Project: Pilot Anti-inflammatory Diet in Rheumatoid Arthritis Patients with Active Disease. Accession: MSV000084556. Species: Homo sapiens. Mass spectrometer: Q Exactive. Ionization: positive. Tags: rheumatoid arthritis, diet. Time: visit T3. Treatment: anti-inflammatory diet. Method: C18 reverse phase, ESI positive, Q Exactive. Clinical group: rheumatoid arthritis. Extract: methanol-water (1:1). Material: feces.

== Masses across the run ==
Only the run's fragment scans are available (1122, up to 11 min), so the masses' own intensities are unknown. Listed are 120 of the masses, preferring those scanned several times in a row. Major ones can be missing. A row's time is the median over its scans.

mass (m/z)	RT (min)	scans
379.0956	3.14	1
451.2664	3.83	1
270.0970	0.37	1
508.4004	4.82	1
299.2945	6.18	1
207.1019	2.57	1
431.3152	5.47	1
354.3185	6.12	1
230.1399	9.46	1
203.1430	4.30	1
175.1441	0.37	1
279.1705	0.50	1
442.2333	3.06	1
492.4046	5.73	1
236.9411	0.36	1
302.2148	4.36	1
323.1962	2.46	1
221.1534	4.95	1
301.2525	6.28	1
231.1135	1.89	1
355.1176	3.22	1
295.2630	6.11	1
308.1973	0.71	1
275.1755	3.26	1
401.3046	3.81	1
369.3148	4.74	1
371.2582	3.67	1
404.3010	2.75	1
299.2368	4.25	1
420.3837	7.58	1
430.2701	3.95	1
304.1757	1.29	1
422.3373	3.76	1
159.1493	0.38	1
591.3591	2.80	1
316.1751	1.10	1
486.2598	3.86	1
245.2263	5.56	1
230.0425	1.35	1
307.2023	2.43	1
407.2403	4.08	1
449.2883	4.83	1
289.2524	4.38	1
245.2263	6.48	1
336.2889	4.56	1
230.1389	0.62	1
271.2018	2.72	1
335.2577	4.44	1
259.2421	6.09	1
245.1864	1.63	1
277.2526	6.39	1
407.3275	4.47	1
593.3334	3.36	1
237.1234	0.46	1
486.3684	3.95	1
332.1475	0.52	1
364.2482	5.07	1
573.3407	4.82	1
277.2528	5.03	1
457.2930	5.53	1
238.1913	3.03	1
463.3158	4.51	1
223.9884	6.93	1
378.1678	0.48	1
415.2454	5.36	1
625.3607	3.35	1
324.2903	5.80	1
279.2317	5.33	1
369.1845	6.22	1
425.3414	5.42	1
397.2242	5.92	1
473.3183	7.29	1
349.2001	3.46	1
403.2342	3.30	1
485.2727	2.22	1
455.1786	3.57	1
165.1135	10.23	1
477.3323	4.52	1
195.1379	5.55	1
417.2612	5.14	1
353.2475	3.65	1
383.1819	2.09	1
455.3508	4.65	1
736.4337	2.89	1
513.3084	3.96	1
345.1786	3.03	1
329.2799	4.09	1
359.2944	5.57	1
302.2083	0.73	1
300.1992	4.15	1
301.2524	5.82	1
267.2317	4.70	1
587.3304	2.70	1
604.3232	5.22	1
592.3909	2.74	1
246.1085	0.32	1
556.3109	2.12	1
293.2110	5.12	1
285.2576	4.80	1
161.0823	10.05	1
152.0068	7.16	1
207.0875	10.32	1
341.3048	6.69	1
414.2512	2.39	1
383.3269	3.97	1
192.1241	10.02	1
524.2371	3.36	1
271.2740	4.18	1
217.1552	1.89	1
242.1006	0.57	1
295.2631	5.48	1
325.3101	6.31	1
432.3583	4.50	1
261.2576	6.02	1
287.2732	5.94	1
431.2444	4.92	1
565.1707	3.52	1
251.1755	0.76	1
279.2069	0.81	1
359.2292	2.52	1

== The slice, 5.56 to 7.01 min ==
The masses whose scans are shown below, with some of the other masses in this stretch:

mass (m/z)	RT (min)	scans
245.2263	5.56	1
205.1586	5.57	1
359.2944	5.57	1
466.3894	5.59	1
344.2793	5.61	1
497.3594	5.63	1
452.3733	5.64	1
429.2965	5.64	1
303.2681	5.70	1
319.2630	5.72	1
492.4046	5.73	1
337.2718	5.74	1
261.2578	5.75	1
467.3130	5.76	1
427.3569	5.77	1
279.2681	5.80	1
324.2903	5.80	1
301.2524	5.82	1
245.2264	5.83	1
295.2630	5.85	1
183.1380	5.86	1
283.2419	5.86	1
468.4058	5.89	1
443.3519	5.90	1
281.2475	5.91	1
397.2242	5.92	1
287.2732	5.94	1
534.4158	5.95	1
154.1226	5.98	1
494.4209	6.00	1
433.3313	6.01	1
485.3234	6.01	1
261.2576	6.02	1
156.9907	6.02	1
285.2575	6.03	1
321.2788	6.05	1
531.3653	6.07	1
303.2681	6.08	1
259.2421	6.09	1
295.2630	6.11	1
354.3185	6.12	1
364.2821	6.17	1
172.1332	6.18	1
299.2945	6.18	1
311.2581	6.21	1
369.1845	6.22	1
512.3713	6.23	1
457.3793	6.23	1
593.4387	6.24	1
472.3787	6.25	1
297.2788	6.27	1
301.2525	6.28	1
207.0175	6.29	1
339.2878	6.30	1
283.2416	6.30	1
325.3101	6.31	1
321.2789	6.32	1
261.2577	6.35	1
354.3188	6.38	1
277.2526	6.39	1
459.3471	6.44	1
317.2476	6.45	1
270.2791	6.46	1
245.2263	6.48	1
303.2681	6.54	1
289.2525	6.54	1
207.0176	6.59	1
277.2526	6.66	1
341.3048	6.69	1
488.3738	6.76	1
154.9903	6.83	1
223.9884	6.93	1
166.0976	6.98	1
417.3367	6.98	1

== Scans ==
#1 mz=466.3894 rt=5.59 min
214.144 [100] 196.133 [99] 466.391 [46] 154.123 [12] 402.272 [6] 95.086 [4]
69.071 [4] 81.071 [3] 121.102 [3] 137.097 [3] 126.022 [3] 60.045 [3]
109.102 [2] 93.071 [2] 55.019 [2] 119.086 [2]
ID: Ion formula probably C28H52NO4+. Estimated probability 0.73.
Annotated peaks: m/z 154.123 C9H16NO+; m/z 196.133 C11H18NO2+; m/z 214.144 C11H20NO3+; m/z 466.391 precursor

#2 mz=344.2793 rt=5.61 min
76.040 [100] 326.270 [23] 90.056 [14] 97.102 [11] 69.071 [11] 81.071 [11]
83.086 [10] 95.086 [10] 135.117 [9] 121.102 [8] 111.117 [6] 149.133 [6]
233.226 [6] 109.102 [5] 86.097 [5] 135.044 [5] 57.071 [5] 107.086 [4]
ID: Composition C19H38NO4+; not identified further. Estimated probability 1.00.
Annotated peaks: m/z 57.071 C4H9+; m/z 69.071 C5H9+; m/z 76.040 C2H6NO2+; m/z 81.071 C6H9+; m/z 83.086 C6H11+; m/z 86.097 C5H12N+; m/z 90.056 C3H8NO2+; m/z 95.086 C7H11+; m/z 97.102 C7H13+; m/z 107.086 C8H11+; m/z 109.102 C8H13+; m/z 111.117 C8H15+; m/z 121.102 C9H13+; m/z 135.044 C8H7O2+; m/z 135.117 C10H15+; m/z 149.133 C11H17+; m/z 233.226 C17H29+; m/z 326.270 C19H36NO3+

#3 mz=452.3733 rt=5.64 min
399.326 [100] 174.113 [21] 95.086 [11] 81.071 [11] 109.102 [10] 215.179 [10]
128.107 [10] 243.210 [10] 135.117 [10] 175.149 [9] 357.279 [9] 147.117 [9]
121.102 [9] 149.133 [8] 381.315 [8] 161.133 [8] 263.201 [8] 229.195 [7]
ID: Composition C27H50NO4+; not identified further. Estimated probability 0.96.
Annotated peaks: m/z 81.071 C6H9+; m/z 95.086 C7H11+; m/z 109.102 C8H13+; m/z 121.102 C9H13+; m/z 135.117 C10H15+; m/z 147.117 C11H15+; m/z 149.133 C11H17+; m/z 161.133 C12H17+; m/z 174.113 C8H16NO3+; m/z 175.149 C13H19+; m/z 215.179 C16H23+; m/z 229.195 C17H25+; m/z 263.201 C17H27O2+; m/z 357.279 C24H37O2+; m/z 381.315 C27H41O+; m/z 399.326 C27H43O2+

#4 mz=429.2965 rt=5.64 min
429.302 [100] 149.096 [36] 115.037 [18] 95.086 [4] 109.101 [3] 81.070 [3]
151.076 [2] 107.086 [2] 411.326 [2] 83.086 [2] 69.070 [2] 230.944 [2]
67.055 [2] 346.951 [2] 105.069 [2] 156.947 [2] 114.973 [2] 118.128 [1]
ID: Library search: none. Candidate ion formulas, none certain: C25H42NaO4+ 0.20. Fragments with one fitting formula: 149.096 C10H13O+, 109.101 C8H13+, 107.086 C8H11+, 95.086 C7H11+, 83.086 C6H11+, 81.070 C6H9+, 69.070 C5H9+.

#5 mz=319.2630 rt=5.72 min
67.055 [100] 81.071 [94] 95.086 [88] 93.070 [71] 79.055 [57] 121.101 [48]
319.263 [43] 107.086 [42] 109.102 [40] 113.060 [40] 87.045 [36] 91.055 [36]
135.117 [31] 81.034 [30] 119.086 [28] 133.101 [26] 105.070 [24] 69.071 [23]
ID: Tentatively the lipid FA 20:3;O methyl ester (C21H36O3, [M+H-H2O]+). Estimated probability 0.70.
Annotated peaks: m/z 67.055 C5H7+; m/z 69.071 C5H9+; m/z 79.055 C6H7+; m/z 81.034 C5H5O+; m/z 81.071 C6H9+; m/z 87.045 C4H7O2+; m/z 91.055 C7H7+; m/z 93.070 C7H9+; m/z 95.086 C7H11+; m/z 105.070 C8H9+; m/z 107.086 C8H11+; m/z 109.102 C8H13+; m/z 113.060 C6H9O2+; m/z 119.086 C9H11+; m/z 121.101 C9H13+; m/z 133.101 C10H13+; m/z 135.117 C10H15+; m/z 319.263 precursor

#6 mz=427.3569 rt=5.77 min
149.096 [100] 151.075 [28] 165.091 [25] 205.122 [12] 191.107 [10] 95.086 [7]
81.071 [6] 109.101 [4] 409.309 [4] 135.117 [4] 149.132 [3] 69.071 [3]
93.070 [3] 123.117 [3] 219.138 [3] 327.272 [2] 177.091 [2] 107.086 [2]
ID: Likely formula C29H46O2 ([M+H]+, ion C29H47O2+). Estimated probability 0.84.
Ranked candidates for C29H46O2 [M+H]+: CC(C)=CCCC(C)=CCCC(C)CCCC1(C)CCc2c(C)c(O)c(C)c(C)c2O1 0.43; CC(C)=CCCC(C)=CCCC(C)=CCCC(C)CCc1c(C)c(O)c(C)c(C)c1O 0.11; something else 0.46
Annotated peaks: m/z 81.071 C6H9+; m/z 95.086 C7H11+; m/z 109.101 C8H13+; m/z 149.096 C10H13O+; m/z 151.075 C9H11O2+; m/z 165.091 C10H13O2+; m/z 191.107 C12H15O2+; m/z 205.122 C13H17O2+

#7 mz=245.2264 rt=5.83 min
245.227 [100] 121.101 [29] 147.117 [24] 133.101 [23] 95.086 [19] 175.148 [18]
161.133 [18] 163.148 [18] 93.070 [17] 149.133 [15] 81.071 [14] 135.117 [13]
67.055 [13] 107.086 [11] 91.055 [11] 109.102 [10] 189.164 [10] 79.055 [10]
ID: Composition C18H29+; not identified further. May be an in-source fragment. Estimated probability 1.00.
Annotated peaks: m/z 67.055 C5H7+; m/z 79.055 C6H7+; m/z 81.071 C6H9+; m/z 91.055 C7H7+; m/z 93.070 C7H9+; m/z 95.086 C7H11+; m/z 107.086 C8H11+; m/z 109.102 C8H13+; m/z 121.101 C9H13+; m/z 133.101 C10H13+; m/z 135.117 C10H15+; m/z 147.117 C11H15+; m/z 149.133 C11H17+; m/z 161.133 C12H17+; m/z 163.148 C12H19+; m/z 175.148 C13H19+; m/z 189.164 C14H21+; m/z 245.227 precursor

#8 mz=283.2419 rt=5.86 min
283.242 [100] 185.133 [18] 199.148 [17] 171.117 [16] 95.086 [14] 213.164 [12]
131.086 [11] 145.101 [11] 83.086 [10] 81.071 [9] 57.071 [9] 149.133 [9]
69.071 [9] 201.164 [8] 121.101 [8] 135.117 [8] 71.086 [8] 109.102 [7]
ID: Composition C21H31+; not identified further. Estimated probability 0.99.
Annotated peaks: m/z 57.071 C4H9+; m/z 69.071 C5H9+; m/z 71.086 C5H11+; m/z 81.071 C6H9+; m/z 83.086 C6H11+; m/z 95.086 C7H11+; m/z 109.102 C8H13+; m/z 121.101 C9H13+; m/z 131.086 C10H11+; m/z 135.117 C10H15+; m/z 145.101 C11H13+; m/z 149.133 C11H17+; m/z 171.117 C13H15+; m/z 185.133 C14H17+; m/z 199.148 C15H19+; m/z 201.164 C15H21+; m/z 213.164 C16H21+; m/z 283.242 precursor

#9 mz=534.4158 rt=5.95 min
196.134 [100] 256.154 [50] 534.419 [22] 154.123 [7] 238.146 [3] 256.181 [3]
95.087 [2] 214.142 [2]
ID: Ion formula probably C32H56NO5+. Estimated probability 0.72.
Annotated peaks: m/z 154.123 C9H16NO+; m/z 196.134 C11H18NO2+; m/z 256.154 C13H22NO4+; m/z 534.419 precursor

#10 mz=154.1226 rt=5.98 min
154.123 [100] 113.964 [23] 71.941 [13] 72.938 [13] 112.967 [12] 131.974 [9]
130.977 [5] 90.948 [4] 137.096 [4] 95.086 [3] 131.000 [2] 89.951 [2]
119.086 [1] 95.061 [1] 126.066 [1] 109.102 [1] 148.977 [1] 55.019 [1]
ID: Composition C9H16NO+; not identified further.

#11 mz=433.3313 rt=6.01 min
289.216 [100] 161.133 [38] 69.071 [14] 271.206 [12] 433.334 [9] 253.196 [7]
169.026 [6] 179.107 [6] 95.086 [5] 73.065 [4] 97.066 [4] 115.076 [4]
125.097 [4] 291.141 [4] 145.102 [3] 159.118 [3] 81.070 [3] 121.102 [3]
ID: Likely formula C27H44O4 ([M+H]+, ion C27H45O4+). Estimated probability 0.96. Likely class: Prenol lipids.
Annotated peaks: m/z 69.071 C5H9+; m/z 73.065 C4H9O+; m/z 95.086 C7H11+; m/z 161.133 C12H17+; m/z 179.107 C11H15O2+; m/z 271.206 C19H27O+; m/z 289.216 C19H29O2+; m/z 433.334 precursor

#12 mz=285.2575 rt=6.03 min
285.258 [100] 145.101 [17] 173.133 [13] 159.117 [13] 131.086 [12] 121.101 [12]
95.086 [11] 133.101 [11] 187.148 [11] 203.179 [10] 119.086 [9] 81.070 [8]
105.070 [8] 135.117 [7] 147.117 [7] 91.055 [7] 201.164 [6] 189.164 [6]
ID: Composition C21H33+; not identified further. Estimated probability 1.00.
Annotated peaks: m/z 81.070 C6H9+; m/z 91.055 C7H7+; m/z 95.086 C7H11+; m/z 105.070 C8H9+; m/z 119.086 C9H11+; m/z 121.101 C9H13+; m/z 131.086 C10H11+; m/z 133.101 C10H13+; m/z 135.117 C10H15+; m/z 145.101 C11H13+; m/z 147.117 C11H15+; m/z 159.117 C12H15+; m/z 173.133 C13H17+; m/z 187.148 C14H19+; m/z 189.164 C14H21+; m/z 201.164 C15H21+; m/z 203.179 C15H23+; m/z 285.258 precursor

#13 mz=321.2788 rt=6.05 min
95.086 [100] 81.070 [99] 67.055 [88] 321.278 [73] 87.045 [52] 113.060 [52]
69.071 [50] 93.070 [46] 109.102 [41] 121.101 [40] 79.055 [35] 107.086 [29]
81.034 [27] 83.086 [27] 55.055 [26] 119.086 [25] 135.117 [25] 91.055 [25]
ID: Composition C21H37O2+; not identified further. Estimated probability 1.00.
Annotated peaks: m/z 55.055 C4H7+; m/z 67.055 C5H7+; m/z 69.071 C5H9+; m/z 79.055 C6H7+; m/z 81.034 C5H5O+; m/z 81.070 C6H9+; m/z 83.086 C6H11+; m/z 87.045 C4H7O2+; m/z 91.055 C7H7+; m/z 93.070 C7H9+; m/z 95.086 C7H11+; m/z 107.086 C8H11+; m/z 109.102 C8H13+; m/z 113.060 C6H9O2+; m/z 119.086 C9H11+; m/z 121.101 C9H13+; m/z 135.117 C10H15+; m/z 321.278 precursor

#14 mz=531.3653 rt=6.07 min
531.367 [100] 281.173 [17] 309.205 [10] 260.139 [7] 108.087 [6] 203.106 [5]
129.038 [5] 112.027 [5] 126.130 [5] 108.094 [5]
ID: Composition C30H52NaO6+; not identified further. A better scan would help confirm this. Estimated probability 0.90.
Annotated peaks: m/z 260.139 C14H21NaO3+•; m/z 281.173 C14H26NaO4+; m/z 309.205 C16H30NaO4+; m/z 531.367 precursor

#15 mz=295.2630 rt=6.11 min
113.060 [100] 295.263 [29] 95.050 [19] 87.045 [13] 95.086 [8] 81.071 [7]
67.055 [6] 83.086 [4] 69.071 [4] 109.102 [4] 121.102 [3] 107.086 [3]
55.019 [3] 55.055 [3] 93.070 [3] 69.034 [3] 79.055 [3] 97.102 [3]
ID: Composition C19H35O2+; not identified further. Estimated probability 0.99.
Annotated peaks: m/z 67.055 C5H7+; m/z 81.071 C6H9+; m/z 83.086 C6H11+; m/z 87.045 C4H7O2+; m/z 95.050 C6H7O+; m/z 95.086 C7H11+; m/z 113.060 C6H9O2+; m/z 295.263 precursor

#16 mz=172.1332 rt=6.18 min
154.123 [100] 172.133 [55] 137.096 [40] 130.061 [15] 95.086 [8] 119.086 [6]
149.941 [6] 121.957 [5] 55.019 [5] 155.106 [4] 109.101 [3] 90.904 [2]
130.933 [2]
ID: Level 2: gabapentin | C9H17NO2 | [M+H]+ | NCC1(CC(=O)O)CCCCC1.
Annotated peaks: m/z 55.019 C3H3O+; m/z 95.086 C7H11+; m/z 109.101 C8H13+; m/z 119.086 C9H11+; m/z 137.096 C9H13O+; m/z 154.123 C9H16NO+; m/z 155.106 C9H15O2+; m/z 172.133 precursor

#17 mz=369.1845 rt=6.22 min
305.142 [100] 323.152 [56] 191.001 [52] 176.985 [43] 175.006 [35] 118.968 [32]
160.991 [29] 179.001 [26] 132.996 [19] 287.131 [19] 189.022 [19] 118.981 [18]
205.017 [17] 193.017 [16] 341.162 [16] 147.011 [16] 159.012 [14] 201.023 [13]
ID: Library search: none. No formula scored well.

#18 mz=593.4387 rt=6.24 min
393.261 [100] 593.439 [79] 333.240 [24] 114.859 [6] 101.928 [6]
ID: Ion formula probably C33H62NaO7+.
Annotated peaks: m/z 333.240 C19H34NaO3+; m/z 393.261 C21H38NaO5+; m/z 593.439 precursor

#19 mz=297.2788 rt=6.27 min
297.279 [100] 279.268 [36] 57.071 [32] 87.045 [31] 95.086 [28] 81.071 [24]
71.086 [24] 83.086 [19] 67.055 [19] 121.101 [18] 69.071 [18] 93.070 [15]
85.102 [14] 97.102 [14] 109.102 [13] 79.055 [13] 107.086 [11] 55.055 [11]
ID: Composition C19H37O2+; not identified further. Estimated probability 1.00.
Annotated peaks: m/z 55.055 C4H7+; m/z 57.071 C4H9+; m/z 67.055 C5H7+; m/z 69.071 C5H9+; m/z 71.086 C5H11+; m/z 79.055 C6H7+; m/z 81.071 C6H9+; m/z 83.086 C6H11+; m/z 85.102 C6H13+; m/z 87.045 C4H7O2+; m/z 93.070 C7H9+; m/z 95.086 C7H11+; m/z 97.102 C7H13+; m/z 107.086 C8H11+; m/z 109.102 C8H13+; m/z 121.101 C9H13+; m/z 279.268 C19H35O+; m/z 297.279 precursor

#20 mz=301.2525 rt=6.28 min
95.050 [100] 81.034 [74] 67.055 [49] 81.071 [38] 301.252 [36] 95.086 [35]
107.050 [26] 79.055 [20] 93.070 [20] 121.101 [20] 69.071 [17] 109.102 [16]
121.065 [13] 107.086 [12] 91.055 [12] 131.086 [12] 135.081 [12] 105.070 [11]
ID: Composition C21H33O+; not identified further. Estimated probability 0.99.
Ranked candidates: 2-[(1E,8Z,11Z)-heptadeca-1,8,11-trienyl]furan, CCCCCC=CCC=CCCCCCC=Cc1ccco1 as [M+H]+ 0.44; 1,4-Epoxy-16-hydroxyheneicos-1,3,12,14-tetraene, CCCCCC(O)C=CC=CCCCCCCCc1ccco1 as [M+H-H2O]+ 0.09; something else 0.47
Annotated peaks: m/z 67.055 C5H7+; m/z 69.071 C5H9+; m/z 79.055 C6H7+; m/z 81.034 C5H5O+; m/z 81.071 C6H9+; m/z 91.055 C7H7+; m/z 93.070 C7H9+; m/z 95.050 C6H7O+; m/z 95.086 C7H11+; m/z 105.070 C8H9+; m/z 107.050 C7H7O+; m/z 107.086 C8H11+; m/z 109.102 C8H13+; m/z 121.065 C8H9O+; m/z 121.101 C9H13+; m/z 131.086 C10H11+; m/z 135.081 C9H11O+; m/z 301.252 precursor

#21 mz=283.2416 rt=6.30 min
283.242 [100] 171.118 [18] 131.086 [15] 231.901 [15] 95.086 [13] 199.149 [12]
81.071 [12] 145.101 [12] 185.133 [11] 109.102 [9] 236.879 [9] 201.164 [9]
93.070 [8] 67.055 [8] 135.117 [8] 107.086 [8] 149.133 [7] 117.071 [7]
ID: Ion formula probably C21H31+. Estimated probability 0.79.
Annotated peaks: m/z 67.055 C5H7+; m/z 81.071 C6H9+; m/z 93.070 C7H9+; m/z 95.086 C7H11+; m/z 107.086 C8H11+; m/z 109.102 C8H13+; m/z 117.071 C9H9+; m/z 131.086 C10H11+; m/z 135.117 C10H15+; m/z 145.101 C11H13+; m/z 149.133 C11H17+; m/z 171.118 C13H15+; m/z 185.133 C14H17+; m/z 199.149 C15H19+; m/z 201.164 C15H21+; m/z 283.242 precursor

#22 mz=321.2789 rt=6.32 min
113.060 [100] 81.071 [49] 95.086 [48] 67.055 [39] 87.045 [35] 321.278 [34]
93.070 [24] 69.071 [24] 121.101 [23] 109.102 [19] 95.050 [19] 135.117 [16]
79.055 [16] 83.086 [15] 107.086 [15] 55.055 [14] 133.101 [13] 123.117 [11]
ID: Composition C21H37O2+; not identified further. Estimated probability 1.00.
Annotated peaks: m/z 55.055 C4H7+; m/z 67.055 C5H7+; m/z 69.071 C5H9+; m/z 79.055 C6H7+; m/z 81.071 C6H9+; m/z 83.086 C6H11+; m/z 87.045 C4H7O2+; m/z 93.070 C7H9+; m/z 95.050 C6H7O+; m/z 95.086 C7H11+; m/z 107.086 C8H11+; m/z 109.102 C8H13+; m/z 113.060 C6H9O2+; m/z 121.101 C9H13+; m/z 123.117 C9H15+; m/z 133.101 C10H13+; m/z 135.117 C10H15+; m/z 321.278 precursor

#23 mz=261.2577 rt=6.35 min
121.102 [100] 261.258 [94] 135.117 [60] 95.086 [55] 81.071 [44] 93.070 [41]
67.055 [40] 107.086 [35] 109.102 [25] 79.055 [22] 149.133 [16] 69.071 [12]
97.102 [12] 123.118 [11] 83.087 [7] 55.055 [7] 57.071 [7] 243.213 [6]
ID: Composition C19H33+; not identified further. Estimated probability 1.00.
Annotated peaks: m/z 55.055 C4H7+; m/z 57.071 C4H9+; m/z 67.055 C5H7+; m/z 69.071 C5H9+; m/z 79.055 C6H7+; m/z 81.071 C6H9+; m/z 83.087 C6H11+; m/z 93.070 C7H9+; m/z 95.086 C7H11+; m/z 97.102 C7H13+; m/z 107.086 C8H11+; m/z 109.102 C8H13+; m/z 121.102 C9H13+; m/z 123.118 C9H15+; m/z 135.117 C10H15+; m/z 149.133 C11H17+; m/z 261.258 precursor

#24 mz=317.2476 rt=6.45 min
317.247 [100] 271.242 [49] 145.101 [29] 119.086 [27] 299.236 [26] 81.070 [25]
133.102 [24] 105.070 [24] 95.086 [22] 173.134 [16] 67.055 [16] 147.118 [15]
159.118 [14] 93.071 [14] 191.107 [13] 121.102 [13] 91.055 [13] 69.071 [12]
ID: Composition C21H33O2+; not identified further. Estimated probability 1.00.
Annotated peaks: m/z 67.055 C5H7+; m/z 69.071 C5H9+; m/z 81.070 C6H9+; m/z 91.055 C7H7+; m/z 93.071 C7H9+; m/z 95.086 C7H11+; m/z 105.070 C8H9+; m/z 119.086 C9H11+; m/z 121.102 C9H13+; m/z 133.102 C10H13+; m/z 145.101 C11H13+; m/z 147.118 C11H15+; m/z 159.118 C12H15+; m/z 173.134 C13H17+; m/z 191.107 C12H15O2+; m/z 271.242 C20H31+; m/z 299.236 C21H31O+; m/z 317.247 precursor

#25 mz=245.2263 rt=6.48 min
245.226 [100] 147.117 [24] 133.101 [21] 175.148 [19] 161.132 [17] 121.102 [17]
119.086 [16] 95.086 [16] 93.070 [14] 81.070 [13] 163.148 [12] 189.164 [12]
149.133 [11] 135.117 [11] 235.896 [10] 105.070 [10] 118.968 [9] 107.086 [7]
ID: Composition C18H29+; not identified further. Estimated probability 1.00.
Annotated peaks: m/z 81.070 C6H9+; m/z 93.070 C7H9+; m/z 95.086 C7H11+; m/z 105.070 C8H9+; m/z 107.086 C8H11+; m/z 119.086 C9H11+; m/z 121.102 C9H13+; m/z 133.101 C10H13+; m/z 135.117 C10H15+; m/z 147.117 C11H15+; m/z 149.133 C11H17+; m/z 161.132 C12H17+; m/z 163.148 C12H19+; m/z 175.148 C13H19+; m/z 189.164 C14H21+; m/z 245.226 precursor

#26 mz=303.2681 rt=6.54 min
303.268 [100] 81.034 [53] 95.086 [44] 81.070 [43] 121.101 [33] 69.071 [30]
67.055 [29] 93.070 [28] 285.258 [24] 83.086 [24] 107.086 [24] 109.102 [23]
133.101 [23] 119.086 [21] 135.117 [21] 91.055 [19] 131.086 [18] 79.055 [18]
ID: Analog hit: FA 20:3 | [M+H-H2O]+ | delta +14.0157 | +CH2. Ion formula C21H35O+. Probably one more CH2 (methylated form or homolog); the site is not known. The link is tentative.
Annotated peaks: m/z 67.055 C5H7+; m/z 69.071 C5H9+; m/z 79.055 C6H7+; m/z 81.070 C6H9+; m/z 83.086 C6H11+; m/z 91.055 C7H7+; m/z 93.070 C7H9+; m/z 95.086 C7H11+; m/z 107.086 C8H11+; m/z 109.102 C8H13+; m/z 119.086 C9H11+; m/z 121.101 C9H13+; m/z 131.086 C10H11+; m/z 133.101 C10H13+; m/z 135.117 C10H15+; m/z 285.258 C21H33+; m/z 303.268 precursor

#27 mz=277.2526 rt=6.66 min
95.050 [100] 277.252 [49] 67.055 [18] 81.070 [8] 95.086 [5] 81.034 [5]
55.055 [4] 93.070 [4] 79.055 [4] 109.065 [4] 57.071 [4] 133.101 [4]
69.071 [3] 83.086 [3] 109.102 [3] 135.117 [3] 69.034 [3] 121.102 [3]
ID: Composition C19H33O+; not identified further. Estimated probability 1.00.
Ranked candidates: 1-(furan-2-yl)pentadecan-1-ol, CCCCCCCCCCCCCCC(O)c1ccco1 as [M+H-H2O]+ 0.08; 2-[(E)-pentadec-1-enyl]furan, CCCCCCCCCCCCCC=Cc1ccco1 as [M+H]+ 0.06; something else 0.86
Annotated peaks: m/z 55.055 C4H7+; m/z 67.055 C5H7+; m/z 81.034 C5H5O+; m/z 81.070 C6H9+; m/z 93.070 C7H9+; m/z 95.050 C6H7O+; m/z 95.086 C7H11+; m/z 277.252 precursor

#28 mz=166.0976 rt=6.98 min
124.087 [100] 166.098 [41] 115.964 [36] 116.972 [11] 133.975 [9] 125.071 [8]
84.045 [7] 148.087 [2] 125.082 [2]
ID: Likely formula C8H11N3O ([M+H]+, ion C8H12N3O+). Estimated probability 0.93.
Annotated peaks: m/z 84.045 C4H6NO+; m/z 124.087 C6H10N3+; m/z 125.071 C6H9N2O+; m/z 166.098 precursor

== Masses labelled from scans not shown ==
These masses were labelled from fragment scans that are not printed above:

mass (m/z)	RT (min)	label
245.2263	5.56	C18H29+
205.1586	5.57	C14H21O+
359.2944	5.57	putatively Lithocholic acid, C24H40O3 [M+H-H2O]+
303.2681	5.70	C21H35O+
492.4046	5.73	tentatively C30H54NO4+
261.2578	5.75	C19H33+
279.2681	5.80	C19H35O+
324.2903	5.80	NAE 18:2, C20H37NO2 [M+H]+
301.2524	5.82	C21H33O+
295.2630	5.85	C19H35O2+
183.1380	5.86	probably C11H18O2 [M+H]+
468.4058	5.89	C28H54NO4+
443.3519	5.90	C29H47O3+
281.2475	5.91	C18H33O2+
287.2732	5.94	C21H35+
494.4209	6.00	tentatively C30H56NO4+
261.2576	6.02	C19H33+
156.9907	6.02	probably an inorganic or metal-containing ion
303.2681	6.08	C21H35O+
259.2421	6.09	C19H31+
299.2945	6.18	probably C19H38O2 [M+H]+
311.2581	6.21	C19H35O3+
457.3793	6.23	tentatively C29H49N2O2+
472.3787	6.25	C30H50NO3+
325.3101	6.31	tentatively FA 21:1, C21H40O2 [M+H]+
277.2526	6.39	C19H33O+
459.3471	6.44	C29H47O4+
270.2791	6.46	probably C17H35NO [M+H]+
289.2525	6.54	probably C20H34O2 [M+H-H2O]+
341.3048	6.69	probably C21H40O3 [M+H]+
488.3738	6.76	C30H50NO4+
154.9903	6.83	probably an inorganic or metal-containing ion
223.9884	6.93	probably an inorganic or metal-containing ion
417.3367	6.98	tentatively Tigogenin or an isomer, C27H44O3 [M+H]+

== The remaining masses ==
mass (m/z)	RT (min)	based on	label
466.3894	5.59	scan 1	tentatively C28H52NO4+
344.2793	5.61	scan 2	C19H38NO4+
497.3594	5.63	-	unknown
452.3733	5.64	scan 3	C27H50NO4+
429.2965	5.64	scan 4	unknown
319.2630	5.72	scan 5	tentatively FA 20:3;O methyl ester, C21H36O3 [M+H-H2O]+
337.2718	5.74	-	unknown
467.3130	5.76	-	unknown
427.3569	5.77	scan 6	probably C29H46O2 [M+H]+
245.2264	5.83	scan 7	C18H29+
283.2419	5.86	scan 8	C21H31+
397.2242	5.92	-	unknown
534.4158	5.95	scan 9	tentatively C32H56NO5+
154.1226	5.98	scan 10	probably C9H16NO+
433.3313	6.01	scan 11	probably C27H44O4 [M+H]+
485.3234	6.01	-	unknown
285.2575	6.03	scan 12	C21H33+
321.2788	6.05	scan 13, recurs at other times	C21H37O2+ (perhaps background, or a peak's tail)
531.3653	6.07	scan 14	probably C30H52NaO6+
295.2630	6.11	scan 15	C19H35O2+
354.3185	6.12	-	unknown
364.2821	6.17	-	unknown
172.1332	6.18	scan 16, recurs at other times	putatively gabapentin, C9H17NO2 [M+H]+ (perhaps background, or a peak's tail)
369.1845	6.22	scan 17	unknown
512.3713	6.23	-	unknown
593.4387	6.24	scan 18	tentatively C33H62NaO7+
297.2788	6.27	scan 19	C19H37O2+
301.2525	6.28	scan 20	C21H33O+
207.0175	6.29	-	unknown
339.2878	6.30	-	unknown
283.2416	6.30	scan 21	tentatively C21H31+
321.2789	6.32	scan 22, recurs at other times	C21H37O2+ (perhaps background, or a peak's tail)
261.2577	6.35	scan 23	C19H33+
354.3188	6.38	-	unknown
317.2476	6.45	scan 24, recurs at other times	C21H33O2+ (perhaps background, or a peak's tail)
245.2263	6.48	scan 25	C18H29+
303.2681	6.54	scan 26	C21H35O+
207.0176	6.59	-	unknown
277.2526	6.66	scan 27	C19H33O+
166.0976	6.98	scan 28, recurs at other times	probably C8H11N3O [M+H]+ (perhaps background, or a peak's tail)